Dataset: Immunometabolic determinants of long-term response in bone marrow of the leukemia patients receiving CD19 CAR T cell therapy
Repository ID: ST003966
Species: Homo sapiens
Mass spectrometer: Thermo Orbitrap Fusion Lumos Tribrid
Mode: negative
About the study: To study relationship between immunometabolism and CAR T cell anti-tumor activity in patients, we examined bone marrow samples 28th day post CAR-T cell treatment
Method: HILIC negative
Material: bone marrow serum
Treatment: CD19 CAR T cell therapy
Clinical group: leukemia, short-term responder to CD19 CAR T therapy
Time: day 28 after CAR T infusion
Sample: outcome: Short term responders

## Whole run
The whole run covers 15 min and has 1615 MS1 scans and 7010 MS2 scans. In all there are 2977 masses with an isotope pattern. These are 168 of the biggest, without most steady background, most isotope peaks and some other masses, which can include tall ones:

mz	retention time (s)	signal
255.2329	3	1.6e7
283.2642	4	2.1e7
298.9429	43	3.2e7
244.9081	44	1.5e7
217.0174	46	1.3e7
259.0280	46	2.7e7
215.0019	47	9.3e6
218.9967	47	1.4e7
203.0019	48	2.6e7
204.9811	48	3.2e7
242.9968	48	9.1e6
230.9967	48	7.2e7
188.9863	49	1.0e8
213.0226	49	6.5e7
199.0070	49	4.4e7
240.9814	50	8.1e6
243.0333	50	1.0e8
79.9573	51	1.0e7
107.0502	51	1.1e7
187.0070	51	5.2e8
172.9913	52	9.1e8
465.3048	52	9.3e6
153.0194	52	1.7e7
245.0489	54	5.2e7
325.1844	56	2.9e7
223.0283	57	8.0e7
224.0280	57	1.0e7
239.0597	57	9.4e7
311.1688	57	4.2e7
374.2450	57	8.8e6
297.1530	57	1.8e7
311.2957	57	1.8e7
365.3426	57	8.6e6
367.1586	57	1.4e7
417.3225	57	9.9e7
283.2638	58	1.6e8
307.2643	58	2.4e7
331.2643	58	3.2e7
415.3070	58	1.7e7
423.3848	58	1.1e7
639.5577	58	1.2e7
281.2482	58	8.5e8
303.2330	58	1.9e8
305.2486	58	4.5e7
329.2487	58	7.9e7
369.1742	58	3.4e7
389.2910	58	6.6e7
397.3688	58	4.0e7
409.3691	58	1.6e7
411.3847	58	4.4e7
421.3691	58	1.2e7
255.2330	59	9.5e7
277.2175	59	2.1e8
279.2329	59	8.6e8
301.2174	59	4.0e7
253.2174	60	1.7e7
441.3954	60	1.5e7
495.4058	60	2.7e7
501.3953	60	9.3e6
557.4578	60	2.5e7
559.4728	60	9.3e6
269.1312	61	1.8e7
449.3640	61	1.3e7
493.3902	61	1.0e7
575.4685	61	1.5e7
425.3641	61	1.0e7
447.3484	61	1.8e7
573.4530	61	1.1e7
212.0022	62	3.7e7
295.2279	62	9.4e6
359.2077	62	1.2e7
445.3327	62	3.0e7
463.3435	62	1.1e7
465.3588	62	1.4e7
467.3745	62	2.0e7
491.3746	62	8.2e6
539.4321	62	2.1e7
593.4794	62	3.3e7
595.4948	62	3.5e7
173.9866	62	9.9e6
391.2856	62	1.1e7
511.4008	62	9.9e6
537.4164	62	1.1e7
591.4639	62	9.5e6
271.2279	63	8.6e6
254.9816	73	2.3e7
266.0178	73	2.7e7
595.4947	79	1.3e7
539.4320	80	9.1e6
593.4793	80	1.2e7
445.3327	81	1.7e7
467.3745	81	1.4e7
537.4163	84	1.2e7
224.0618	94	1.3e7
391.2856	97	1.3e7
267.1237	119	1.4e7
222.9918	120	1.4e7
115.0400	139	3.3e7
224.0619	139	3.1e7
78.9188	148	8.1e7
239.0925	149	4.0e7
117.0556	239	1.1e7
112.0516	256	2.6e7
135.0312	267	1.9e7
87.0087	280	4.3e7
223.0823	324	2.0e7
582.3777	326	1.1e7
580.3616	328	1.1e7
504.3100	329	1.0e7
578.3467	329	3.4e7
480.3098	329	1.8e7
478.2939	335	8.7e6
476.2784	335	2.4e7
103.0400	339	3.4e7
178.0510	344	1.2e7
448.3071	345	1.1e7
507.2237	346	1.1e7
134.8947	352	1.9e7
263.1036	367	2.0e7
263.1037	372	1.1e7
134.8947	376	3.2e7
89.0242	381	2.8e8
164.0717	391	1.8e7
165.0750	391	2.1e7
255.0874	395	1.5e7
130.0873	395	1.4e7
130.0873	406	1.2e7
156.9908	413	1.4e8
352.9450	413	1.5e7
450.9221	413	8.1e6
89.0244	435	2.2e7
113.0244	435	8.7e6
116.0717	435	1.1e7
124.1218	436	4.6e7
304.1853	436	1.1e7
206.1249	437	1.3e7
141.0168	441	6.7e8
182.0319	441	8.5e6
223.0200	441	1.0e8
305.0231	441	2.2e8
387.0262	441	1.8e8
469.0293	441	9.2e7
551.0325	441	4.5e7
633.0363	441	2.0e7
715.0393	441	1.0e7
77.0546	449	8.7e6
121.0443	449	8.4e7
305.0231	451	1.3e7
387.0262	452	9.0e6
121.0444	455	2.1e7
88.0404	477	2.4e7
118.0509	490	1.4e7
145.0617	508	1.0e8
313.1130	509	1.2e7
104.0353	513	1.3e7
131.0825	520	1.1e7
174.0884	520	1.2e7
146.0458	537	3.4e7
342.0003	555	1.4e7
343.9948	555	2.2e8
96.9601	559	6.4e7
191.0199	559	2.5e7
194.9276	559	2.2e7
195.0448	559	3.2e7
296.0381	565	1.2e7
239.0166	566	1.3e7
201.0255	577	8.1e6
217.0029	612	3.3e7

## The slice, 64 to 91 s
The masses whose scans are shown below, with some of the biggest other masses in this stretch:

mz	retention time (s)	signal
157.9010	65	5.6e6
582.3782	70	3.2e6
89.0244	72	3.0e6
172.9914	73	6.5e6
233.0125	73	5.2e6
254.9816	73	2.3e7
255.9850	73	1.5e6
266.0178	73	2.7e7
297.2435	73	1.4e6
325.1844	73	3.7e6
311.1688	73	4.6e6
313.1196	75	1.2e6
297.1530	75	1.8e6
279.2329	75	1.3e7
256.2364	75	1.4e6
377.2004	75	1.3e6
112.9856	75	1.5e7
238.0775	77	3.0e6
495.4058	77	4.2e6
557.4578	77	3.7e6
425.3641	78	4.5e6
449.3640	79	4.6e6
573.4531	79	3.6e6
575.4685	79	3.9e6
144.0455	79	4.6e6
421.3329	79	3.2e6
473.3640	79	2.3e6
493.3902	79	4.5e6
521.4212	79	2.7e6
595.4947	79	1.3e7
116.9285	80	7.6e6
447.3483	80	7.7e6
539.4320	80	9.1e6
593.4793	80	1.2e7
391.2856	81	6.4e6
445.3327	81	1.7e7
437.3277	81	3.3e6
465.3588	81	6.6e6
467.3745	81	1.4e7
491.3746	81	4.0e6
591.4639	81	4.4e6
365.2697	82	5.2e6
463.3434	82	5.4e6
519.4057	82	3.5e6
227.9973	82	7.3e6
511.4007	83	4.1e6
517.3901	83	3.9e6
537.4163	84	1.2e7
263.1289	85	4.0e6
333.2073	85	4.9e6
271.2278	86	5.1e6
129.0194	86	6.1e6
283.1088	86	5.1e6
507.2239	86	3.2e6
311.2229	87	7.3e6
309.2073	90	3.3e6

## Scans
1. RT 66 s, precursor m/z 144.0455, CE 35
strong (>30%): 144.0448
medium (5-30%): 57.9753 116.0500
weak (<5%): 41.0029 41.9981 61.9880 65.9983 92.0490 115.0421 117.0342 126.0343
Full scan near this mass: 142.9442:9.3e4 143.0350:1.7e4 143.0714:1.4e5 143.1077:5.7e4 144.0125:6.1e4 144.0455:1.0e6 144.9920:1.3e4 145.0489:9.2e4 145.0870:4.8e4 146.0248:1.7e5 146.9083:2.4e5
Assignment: Composition C9H6NO-; not identified further. A better scan would help confirm this.

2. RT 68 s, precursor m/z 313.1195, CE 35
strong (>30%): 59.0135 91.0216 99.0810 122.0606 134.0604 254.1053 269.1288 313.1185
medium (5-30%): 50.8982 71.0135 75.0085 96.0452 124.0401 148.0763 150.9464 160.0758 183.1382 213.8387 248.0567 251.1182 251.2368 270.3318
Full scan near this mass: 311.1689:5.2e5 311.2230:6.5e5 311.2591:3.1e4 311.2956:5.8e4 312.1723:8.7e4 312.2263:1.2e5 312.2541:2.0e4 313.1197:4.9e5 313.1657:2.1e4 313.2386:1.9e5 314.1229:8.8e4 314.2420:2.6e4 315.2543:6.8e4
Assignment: Tentative composition C17H17N2O4-. This spectrum alone may not be enough to confirm it.
Peak formulas, by exact mass:
  59.0135 C2H3O2-
  71.0135 C3H3O2-
  75.0085 C2H3O3-
  96.0452 C5H6NO-
  99.0810 C6H11O-
  122.0606 C7H8NO- (loss of C10H9NO3)
  124.0401 C6H6NO2- (loss of C11H11NO2)
  134.0604 C8H8NO- (loss of C9H9NO3)
  148.0763 C9H10NO- (loss of C8H7NO3)
  160.0758 C10H10NO- (loss of C7H7NO3)
  251.1182 C16H15N2O- (loss of CH2O3)
  254.1053 C15H14N2O2-•
  269.1288 C16H17N2O2- (loss of CO2)
  313.1185 C17H17N2O4- (precursor)

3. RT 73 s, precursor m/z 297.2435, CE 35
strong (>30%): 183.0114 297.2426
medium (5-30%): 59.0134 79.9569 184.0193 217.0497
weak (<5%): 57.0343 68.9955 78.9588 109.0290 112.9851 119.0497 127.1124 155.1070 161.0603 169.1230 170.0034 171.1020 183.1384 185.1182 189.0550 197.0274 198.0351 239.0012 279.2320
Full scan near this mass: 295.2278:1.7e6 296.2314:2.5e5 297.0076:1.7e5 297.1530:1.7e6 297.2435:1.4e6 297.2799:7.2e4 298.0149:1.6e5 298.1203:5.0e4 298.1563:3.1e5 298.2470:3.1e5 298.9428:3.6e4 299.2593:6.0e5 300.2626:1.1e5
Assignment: C18H33O3-; most likely C18H34O3 as [M-H]-. No structure assigned. Some main peaks are unassigned, so the spectrum may be mixed. The spectrum may be mixed.

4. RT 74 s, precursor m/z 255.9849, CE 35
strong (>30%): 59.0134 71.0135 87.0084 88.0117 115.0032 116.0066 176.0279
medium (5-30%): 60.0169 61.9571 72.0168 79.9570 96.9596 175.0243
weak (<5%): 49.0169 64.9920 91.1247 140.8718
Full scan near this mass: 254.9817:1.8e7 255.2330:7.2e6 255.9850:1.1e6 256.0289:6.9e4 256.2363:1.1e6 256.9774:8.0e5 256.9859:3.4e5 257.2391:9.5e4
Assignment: Composition C6H7O9S-; not identified further. The selected precursor is its M+1 isotope peak. The spectrum may be mixed.

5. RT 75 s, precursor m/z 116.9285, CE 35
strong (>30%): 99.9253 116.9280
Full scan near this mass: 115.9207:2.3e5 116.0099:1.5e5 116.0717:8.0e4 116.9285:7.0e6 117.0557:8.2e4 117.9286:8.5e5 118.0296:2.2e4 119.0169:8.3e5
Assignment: Reads as inorganic or metal-containing ion. A better scan would help confirm this.

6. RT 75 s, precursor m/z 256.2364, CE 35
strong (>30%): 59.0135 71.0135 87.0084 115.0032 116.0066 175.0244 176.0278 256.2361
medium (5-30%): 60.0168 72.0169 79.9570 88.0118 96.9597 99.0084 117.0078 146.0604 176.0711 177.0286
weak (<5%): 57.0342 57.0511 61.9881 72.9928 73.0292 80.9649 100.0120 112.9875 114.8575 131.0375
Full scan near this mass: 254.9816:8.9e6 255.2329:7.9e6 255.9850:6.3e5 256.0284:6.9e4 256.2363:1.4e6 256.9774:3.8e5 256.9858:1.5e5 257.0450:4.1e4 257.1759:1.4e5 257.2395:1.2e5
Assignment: Tentative composition C16H31O2-. The selected precursor is its M+1 isotope peak.

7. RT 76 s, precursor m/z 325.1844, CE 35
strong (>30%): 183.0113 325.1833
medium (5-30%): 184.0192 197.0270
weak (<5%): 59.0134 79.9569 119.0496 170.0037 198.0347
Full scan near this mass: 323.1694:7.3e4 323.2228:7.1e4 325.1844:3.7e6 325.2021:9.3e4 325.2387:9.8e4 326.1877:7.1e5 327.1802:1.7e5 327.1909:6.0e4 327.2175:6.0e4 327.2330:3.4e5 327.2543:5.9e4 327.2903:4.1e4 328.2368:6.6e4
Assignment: [M-H]- of C18H30O3S; a weak lead is 4-dodecan-6-ylbenzenesulfonic acid, CCCCCCC(CCCCC)c1ccc(S(=O)(=O)O)cc1 or something close to it. Class: Benzene and substituted derivatives.
Peak formulas, by exact mass:
  183.0113 C8H7O3S- (loss of C10H22)
  184.0192 C8H8O3S-•
  197.0270 C9H9O3S- (loss of C9H20)
  325.1833 C18H29O3S- (precursor)

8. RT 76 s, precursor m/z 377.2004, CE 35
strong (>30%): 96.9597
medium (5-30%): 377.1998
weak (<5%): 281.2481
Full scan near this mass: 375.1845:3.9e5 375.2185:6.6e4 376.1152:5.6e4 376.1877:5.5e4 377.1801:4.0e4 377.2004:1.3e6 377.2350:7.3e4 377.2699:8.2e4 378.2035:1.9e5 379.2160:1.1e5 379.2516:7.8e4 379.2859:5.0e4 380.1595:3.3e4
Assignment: C18H33O6S-; most likely C18H34O6S as [M-H]-. No structure assigned. Class: Fatty Acyls.
Peak formulas, by exact mass:
  96.9597 HO4S-
  377.1998 C18H33O6S- (precursor)
Ranked candidates for C18H34O6S [M-H]-:
  12-sulfooxyoctadec-9-enoic acid, CCCCCCC(CC=CCCCCCCCC(=O)O)OS(=O)(=O)O, p=0.41
  sulfo (Z,12R)-12-hydroxyoctadec-9-enoate, CCCCCCC(O)CC=CCCCCCCCC(=O)OS(=O)(=O)O, p=0.06
  7-sulfooxyoctadec-9-enoic acid, CCCCCCCCC=CCC(CCCCCC(=O)O)OS(=O)(=O)O, p=0.04
  18-sulfooxyoctadec-9-enoic acid, O=C(O)CCCCCCCC=CCCCCCCCCOS(=O)(=O)O, p=0.03
  something else, p=0.46

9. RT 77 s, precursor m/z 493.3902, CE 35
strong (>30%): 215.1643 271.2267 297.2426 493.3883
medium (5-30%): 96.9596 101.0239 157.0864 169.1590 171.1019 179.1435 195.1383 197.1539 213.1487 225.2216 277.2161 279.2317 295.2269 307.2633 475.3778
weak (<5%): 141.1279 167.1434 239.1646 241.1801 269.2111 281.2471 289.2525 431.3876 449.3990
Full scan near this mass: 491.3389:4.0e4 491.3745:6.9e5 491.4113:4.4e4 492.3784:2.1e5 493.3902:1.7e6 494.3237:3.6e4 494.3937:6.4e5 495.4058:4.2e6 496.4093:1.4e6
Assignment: C30H53O5-; most likely C30H54O5 as [M-H]-. No structure assigned.
Peak formulas, by exact mass:
  101.0239 C4H5O3-
  141.1279 C9H17O-
  157.0864 C8H13O3-
  167.1434 C11H19O-
  169.1590 C11H21O-
  171.1019 C9H15O3-
  179.1435 C12H19O-
  195.1383 C12H19O2-
  197.1539 C12H21O2-
  213.1487 C12H21O3-
  215.1643 C12H23O3-
  225.2216 C15H29O-
  239.1646 C14H23O3-
  241.1801 C14H25O3-
  269.2111 C16H29O3-
  271.2267 C16H31O3-
  277.2161 C18H29O2-
  279.2317 C18H31O2-
  281.2471 C18H33O2-
  289.2525 C20H33O-
  295.2269 C18H31O3- (loss of C12H22O2)
  297.2426 C18H33O3- (loss of C12H20O2)
  307.2633 C20H35O2- (loss of C10H18O3)
  431.3876 C29H51O2- (loss of CH2O3)
  449.3990 C29H53O3- (loss of CO2)
  475.3778 C30H51O4- (loss of H2O)
  493.3883 C30H53O5- (precursor)

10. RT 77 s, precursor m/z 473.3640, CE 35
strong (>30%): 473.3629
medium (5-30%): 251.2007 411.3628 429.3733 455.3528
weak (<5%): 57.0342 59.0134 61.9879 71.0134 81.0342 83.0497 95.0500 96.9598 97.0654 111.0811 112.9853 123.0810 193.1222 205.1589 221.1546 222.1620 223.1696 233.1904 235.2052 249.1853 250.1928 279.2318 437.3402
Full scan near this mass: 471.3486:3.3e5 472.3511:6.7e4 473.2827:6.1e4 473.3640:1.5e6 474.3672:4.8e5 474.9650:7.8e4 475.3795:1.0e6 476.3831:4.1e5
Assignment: Composition C30H49O4-; not identified further.

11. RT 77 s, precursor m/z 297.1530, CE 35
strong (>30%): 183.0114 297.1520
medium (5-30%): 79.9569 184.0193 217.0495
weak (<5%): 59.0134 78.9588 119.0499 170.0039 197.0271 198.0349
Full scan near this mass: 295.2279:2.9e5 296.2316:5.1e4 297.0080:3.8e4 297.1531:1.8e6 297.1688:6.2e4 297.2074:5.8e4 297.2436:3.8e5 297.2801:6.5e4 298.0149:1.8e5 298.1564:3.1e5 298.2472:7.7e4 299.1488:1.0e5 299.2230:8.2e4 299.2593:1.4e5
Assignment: C16H25O3S-; most likely C16H26O3S as [M-H]-. No structure assigned. Class: Benzene and substituted derivatives.
Peak formulas, by exact mass:
  59.0134 C2H3O2-
  183.0114 C8H7O3S- (loss of C8H18)
  184.0193 C8H8O3S-•
  297.1520 C16H25O3S- (precursor)
Ranked candidates for C16H26O3S [M-H]-:
  4-decan-3-ylbenzenesulfonic acid, CCCCCCCC(CC)c1ccc(S(=O)(=O)O)cc1, p=0.12
  4-decan-2-ylbenzenesulfonic acid, CCCCCCCCC(C)c1ccc(S(=O)(=O)O)cc1, p=0.07
  4-decylbenzenesulfonic acid, CCCCCCCCCCc1ccc(S(=O)(=O)O)cc1, p=0.05
  4-decan-5-ylbenzenesulfonic acid, CCCCCC(CCCC)c1ccc(S(=O)(=O)O)cc1, p=0.04
  C10-LAS, CCCCCCC(CCC)c1ccc(S(=O)(=O)O)cc1, p=0.04
  something else, p=0.68

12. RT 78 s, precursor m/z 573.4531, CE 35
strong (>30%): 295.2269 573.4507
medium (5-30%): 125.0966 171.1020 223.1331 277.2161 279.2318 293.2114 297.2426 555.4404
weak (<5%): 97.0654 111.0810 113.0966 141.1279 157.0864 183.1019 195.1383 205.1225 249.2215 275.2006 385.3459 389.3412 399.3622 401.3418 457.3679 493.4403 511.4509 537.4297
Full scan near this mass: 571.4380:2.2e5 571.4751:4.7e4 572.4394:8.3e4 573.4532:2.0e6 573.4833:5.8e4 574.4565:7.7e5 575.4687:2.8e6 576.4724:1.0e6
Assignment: Composition C36H61O5-; not identified further.
Peak formulas, by exact mass:
  97.0654 C6H9O-
  111.0810 C7H11O-
  113.0966 C7H13O-
  125.0966 C8H13O-
  141.1279 C9H17O-
  157.0864 C8H13O3-
  171.1020 C9H15O3-
  183.1019 C10H15O3-
  195.1383 C12H19O2-
  205.1225 C13H17O2-
  223.1331 C13H19O3-
  249.2215 C17H29O-
  275.2006 C18H27O2-
  277.2161 C18H29O2-
  279.2318 C18H31O2-
  293.2114 C18H29O3-
  295.2269 C18H31O3-
  297.2426 C18H33O3-
  385.3459 C27H45O- (loss of C9H16O4)
  389.3412 C26H45O2- (loss of C10H16O3)
  399.3622 C28H47O- (loss of C8H14O4)
  493.4403 C35H57O- (loss of CH4O4)
  511.4509 C35H59O2- (loss of CH2O3)
  537.4297 C36H57O3- (loss of 2 H2O)
  555.4404 C36H59O4- (loss of H2O)
  573.4507 C36H61O5- (precursor)

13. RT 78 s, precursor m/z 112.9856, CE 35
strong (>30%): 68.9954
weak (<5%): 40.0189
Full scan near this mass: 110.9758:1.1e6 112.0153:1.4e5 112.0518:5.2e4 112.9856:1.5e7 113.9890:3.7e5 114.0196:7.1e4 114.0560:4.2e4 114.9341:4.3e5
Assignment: [M-H]- of C2HF3O2; a weak lead is Trifluoroacetic acid, O=C(O)C(F)(F)F or something close to it. Class: Carboxylic acids and derivatives.
Peak formulas, by exact mass:
  68.9954 CF3- (loss of CO2)
Ranked candidates for C2HF3O2 [M-H]-:
  Trifluoroacetic acid, O=C(O)C(F)(F)F, p=0.49
  something else, p=0.51

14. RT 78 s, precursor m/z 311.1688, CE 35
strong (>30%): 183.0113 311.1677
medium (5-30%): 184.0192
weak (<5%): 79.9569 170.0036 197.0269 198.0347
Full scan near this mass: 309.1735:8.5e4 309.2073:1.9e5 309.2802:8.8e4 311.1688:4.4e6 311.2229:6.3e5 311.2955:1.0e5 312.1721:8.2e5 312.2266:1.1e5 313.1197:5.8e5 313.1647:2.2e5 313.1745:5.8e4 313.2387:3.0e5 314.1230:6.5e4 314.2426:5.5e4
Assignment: C17H27O3S-; most likely C17H28O3S as [M-H]-. No structure assigned. Class: Benzene and substituted derivatives.
Peak formulas, by exact mass:
  183.0113 C8H7O3S- (loss of C9H20)
  184.0192 C8H8O3S-•
  197.0269 C9H9O3S- (loss of C8H18)
  311.1677 C17H27O3S- (precursor)
Ranked candidates for C17H28O3S [M-H]-:
  4-undecan-3-ylbenzenesulfonic acid, CCCCCCCCC(CC)c1ccc(S(=O)(=O)O)cc1, p=0.13
  4-undecan-6-ylbenzenesulfonic acid, CCCCCC(CCCCC)c1ccc(S(=O)(=O)O)cc1, p=0.11
  C11-LAS, CCCCCCC(CCCC)c1ccc(S(=O)(=O)O)cc1, p=0.07
  4-undecan-2-ylbenzenesulfonic acid, CCCCCCCCCC(C)c1ccc(S(=O)(=O)O)cc1, p=0.07
  something else, p=0.62

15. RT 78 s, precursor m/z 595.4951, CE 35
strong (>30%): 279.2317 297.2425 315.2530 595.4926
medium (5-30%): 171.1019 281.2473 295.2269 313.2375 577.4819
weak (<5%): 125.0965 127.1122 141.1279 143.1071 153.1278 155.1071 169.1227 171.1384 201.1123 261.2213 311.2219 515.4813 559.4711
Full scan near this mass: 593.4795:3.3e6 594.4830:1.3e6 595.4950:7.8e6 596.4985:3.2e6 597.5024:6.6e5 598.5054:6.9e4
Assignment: Composition C36H67O6-; not identified further. Class: Fatty Acyls.
Peak formulas, by exact mass:
  125.0965 C8H13O-
  127.1122 C8H15O-
  141.1279 C9H17O-
  155.1071 C9H15O2-
  171.1019 C9H15O3-
  279.2317 C18H31O2-
  281.2473 C18H33O2-
  295.2269 C18H31O3-
  297.2425 C18H33O3-
  313.2375 C18H33O4-
  315.2530 C18H35O4-
  559.4711 C36H63O4- (loss of 2 H2O)
  577.4819 C36H65O5- (loss of H2O)
  595.4926 C36H67O6- (precursor)

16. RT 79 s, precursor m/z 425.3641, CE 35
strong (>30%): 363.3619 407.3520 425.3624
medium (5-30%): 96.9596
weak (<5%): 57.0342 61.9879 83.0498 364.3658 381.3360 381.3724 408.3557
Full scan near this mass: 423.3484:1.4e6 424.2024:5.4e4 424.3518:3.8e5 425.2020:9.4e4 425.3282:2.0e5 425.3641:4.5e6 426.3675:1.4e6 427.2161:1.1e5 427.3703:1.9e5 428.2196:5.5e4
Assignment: C26H49O4-; most likely C26H50O4 as [M-H]-. No structure assigned. Class: Fatty Acyls.
Peak formulas, by exact mass:
  363.3619 C25H47O- (loss of CH2O3)
  407.3520 C26H47O3- (loss of H2O)
  425.3624 C26H49O4- (precursor)

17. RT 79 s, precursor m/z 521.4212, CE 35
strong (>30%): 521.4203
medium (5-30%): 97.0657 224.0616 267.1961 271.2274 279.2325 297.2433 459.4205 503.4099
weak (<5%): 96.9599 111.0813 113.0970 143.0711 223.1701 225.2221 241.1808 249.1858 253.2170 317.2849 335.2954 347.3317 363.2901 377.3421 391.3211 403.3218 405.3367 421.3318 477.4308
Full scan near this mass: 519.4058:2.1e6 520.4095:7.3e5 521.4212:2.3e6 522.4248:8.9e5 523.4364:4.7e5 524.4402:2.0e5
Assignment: C32H57O5-; most likely C32H58O5 as [M-H]-. No structure assigned.

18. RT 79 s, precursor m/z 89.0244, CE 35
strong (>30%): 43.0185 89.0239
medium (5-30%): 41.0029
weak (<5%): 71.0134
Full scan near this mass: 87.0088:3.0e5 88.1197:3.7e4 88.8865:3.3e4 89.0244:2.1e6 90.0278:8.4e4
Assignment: Composition C3H5O3-; not identified further.
Peak formulas, by exact mass:
  41.0029 C2HO- (loss of CH4O2)
  43.0185 C2H3O- (loss of CH2O2)
  89.0239 C3H5O3- (precursor)

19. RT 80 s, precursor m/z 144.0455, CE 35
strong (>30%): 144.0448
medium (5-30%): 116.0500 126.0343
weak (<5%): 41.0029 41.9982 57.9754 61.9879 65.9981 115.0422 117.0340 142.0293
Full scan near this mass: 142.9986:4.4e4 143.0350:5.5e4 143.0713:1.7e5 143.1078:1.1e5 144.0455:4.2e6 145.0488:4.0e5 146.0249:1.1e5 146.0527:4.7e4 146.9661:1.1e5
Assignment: Composition C9H6NO-; not identified further.
Peak formulas, by exact mass:
  41.0029 C2HO- (loss of C7H5N)
  41.9982 CNO- (loss of C8H6)
  65.9981 C3NO- (loss of C6H6)
  115.0422 C8H5N-•
  116.0500 C8H6N- (loss of CO)
  117.0340 C8H5O- (loss of HCN)
  144.0448 C9H6NO- (precursor)

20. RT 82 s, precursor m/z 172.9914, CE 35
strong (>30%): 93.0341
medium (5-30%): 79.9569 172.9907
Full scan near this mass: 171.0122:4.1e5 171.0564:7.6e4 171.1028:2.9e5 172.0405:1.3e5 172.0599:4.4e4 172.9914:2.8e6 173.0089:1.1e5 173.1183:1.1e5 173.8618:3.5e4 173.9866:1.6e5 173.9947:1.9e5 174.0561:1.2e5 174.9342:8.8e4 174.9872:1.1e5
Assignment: C6H5O4S-; most likely C6H6O4S as [M-H]-. No structure assigned.
Peak formulas, by exact mass:
  93.0341 C6H5O- (loss of SO3)
  172.9907 C6H5O4S- (precursor)
Ranked candidates for C6H6O4S [M-H]-:
  O-phenolsulfonic acid, O=S(=O)(O)c1ccccc1O, p=0.15
  Phenylsulfate, O=S(=O)(O)Oc1ccccc1, p=0.14
  m-Phenolsulfonic acid, O=S(=O)(O)c1cccc(O)c1, p=0.09
  Phenolsulfonic acid, O=S(=O)(O)c1ccc(O)cc1, p=0.09
  something else, p=0.53

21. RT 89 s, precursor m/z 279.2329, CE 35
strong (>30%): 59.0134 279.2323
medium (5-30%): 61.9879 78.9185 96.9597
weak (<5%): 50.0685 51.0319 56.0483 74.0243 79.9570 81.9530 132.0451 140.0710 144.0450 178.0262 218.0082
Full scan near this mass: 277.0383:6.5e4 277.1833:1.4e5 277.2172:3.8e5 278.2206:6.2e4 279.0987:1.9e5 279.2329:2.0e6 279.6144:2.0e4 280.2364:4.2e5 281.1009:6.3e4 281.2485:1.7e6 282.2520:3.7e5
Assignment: Composition C18H31O2-; not identified further.
Peak formulas, by exact mass:
  59.0134 C2H3O2-
  279.2323 C18H31O2- (precursor)

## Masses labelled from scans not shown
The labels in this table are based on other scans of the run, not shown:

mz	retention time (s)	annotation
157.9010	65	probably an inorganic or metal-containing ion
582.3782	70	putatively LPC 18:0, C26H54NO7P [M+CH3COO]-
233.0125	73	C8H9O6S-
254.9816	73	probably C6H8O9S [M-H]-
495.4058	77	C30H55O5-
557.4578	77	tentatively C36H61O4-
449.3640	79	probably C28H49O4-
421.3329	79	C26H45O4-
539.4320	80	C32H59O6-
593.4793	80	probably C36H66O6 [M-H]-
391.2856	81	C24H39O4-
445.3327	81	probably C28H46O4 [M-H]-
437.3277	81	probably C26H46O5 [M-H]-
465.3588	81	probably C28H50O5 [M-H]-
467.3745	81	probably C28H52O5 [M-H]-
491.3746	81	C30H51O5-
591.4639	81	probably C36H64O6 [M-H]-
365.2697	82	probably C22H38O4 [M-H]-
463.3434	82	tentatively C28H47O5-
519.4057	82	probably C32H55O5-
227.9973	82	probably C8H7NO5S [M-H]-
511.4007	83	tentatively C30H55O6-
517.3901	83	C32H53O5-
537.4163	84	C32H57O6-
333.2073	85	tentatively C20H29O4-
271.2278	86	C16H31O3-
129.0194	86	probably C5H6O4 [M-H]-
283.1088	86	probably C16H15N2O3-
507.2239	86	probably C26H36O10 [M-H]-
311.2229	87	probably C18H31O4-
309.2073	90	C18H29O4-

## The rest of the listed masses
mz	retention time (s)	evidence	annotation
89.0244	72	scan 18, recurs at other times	C3H5O3- (perhaps background, or a peak's tail)
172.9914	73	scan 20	probably C6H6O4S [M-H]-
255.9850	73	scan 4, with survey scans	probably an isotope peak of 254.9816
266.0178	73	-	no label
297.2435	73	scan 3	probably C18H34O3 [M-H]- (the spectrum may be mixed)
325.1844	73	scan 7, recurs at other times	tentatively 4-dodecan-6-ylbenzenesulfonic acid or an isomer, C18H30O3S [M-H]-, usually a lab contaminant (perhaps background, or a peak's tail)
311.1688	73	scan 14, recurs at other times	probably C17H28O3S [M-H]- (perhaps background, or a peak's tail)
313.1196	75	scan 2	tentatively C17H17N2O4-
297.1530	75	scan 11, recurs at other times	probably C16H26O3S [M-H]- (perhaps background, or a peak's tail)
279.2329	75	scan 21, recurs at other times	C18H31O2- (perhaps background, or a peak's tail)
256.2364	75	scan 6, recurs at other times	perhaps an isotope peak of C16H31O2- (perhaps background, or a peak's tail)
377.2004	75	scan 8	probably C18H34O6S [M-H]-
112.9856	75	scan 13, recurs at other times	tentatively Trifluoroacetic acid or an isomer, C2HF3O2 [M-H]-, usually a lab contaminant (perhaps background, or a peak's tail)
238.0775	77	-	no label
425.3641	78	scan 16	probably C26H50O4 [M-H]-
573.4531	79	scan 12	C36H61O5-
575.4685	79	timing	probably [M-H-H2O]- of the molecule that gives 593.4793 (C36H66O6)
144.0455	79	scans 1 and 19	probably C9H6NO-
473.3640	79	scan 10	probably C30H49O4-
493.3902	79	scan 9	probably C30H54O5 [M-H]-
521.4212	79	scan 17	probably C32H58O5 [M-H]-
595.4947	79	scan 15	C36H67O6-
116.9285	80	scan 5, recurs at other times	probably an inorganic or metal-containing ion (perhaps background, or a peak's tail)
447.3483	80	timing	probably [M-H-H2O]- of the molecule that gives 465.3588 (C28H50O5)
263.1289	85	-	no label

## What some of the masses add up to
- At 80 s, 2 masses probably come from one molecule, C36H66O6: 593.4793 [M-H]- and 575.4685 [M-H-H2O]-.
- At 81 s, 2 masses probably come from one molecule, C28H50O5: 465.3588 [M-H]- and 447.3483 [M-H-H2O]-.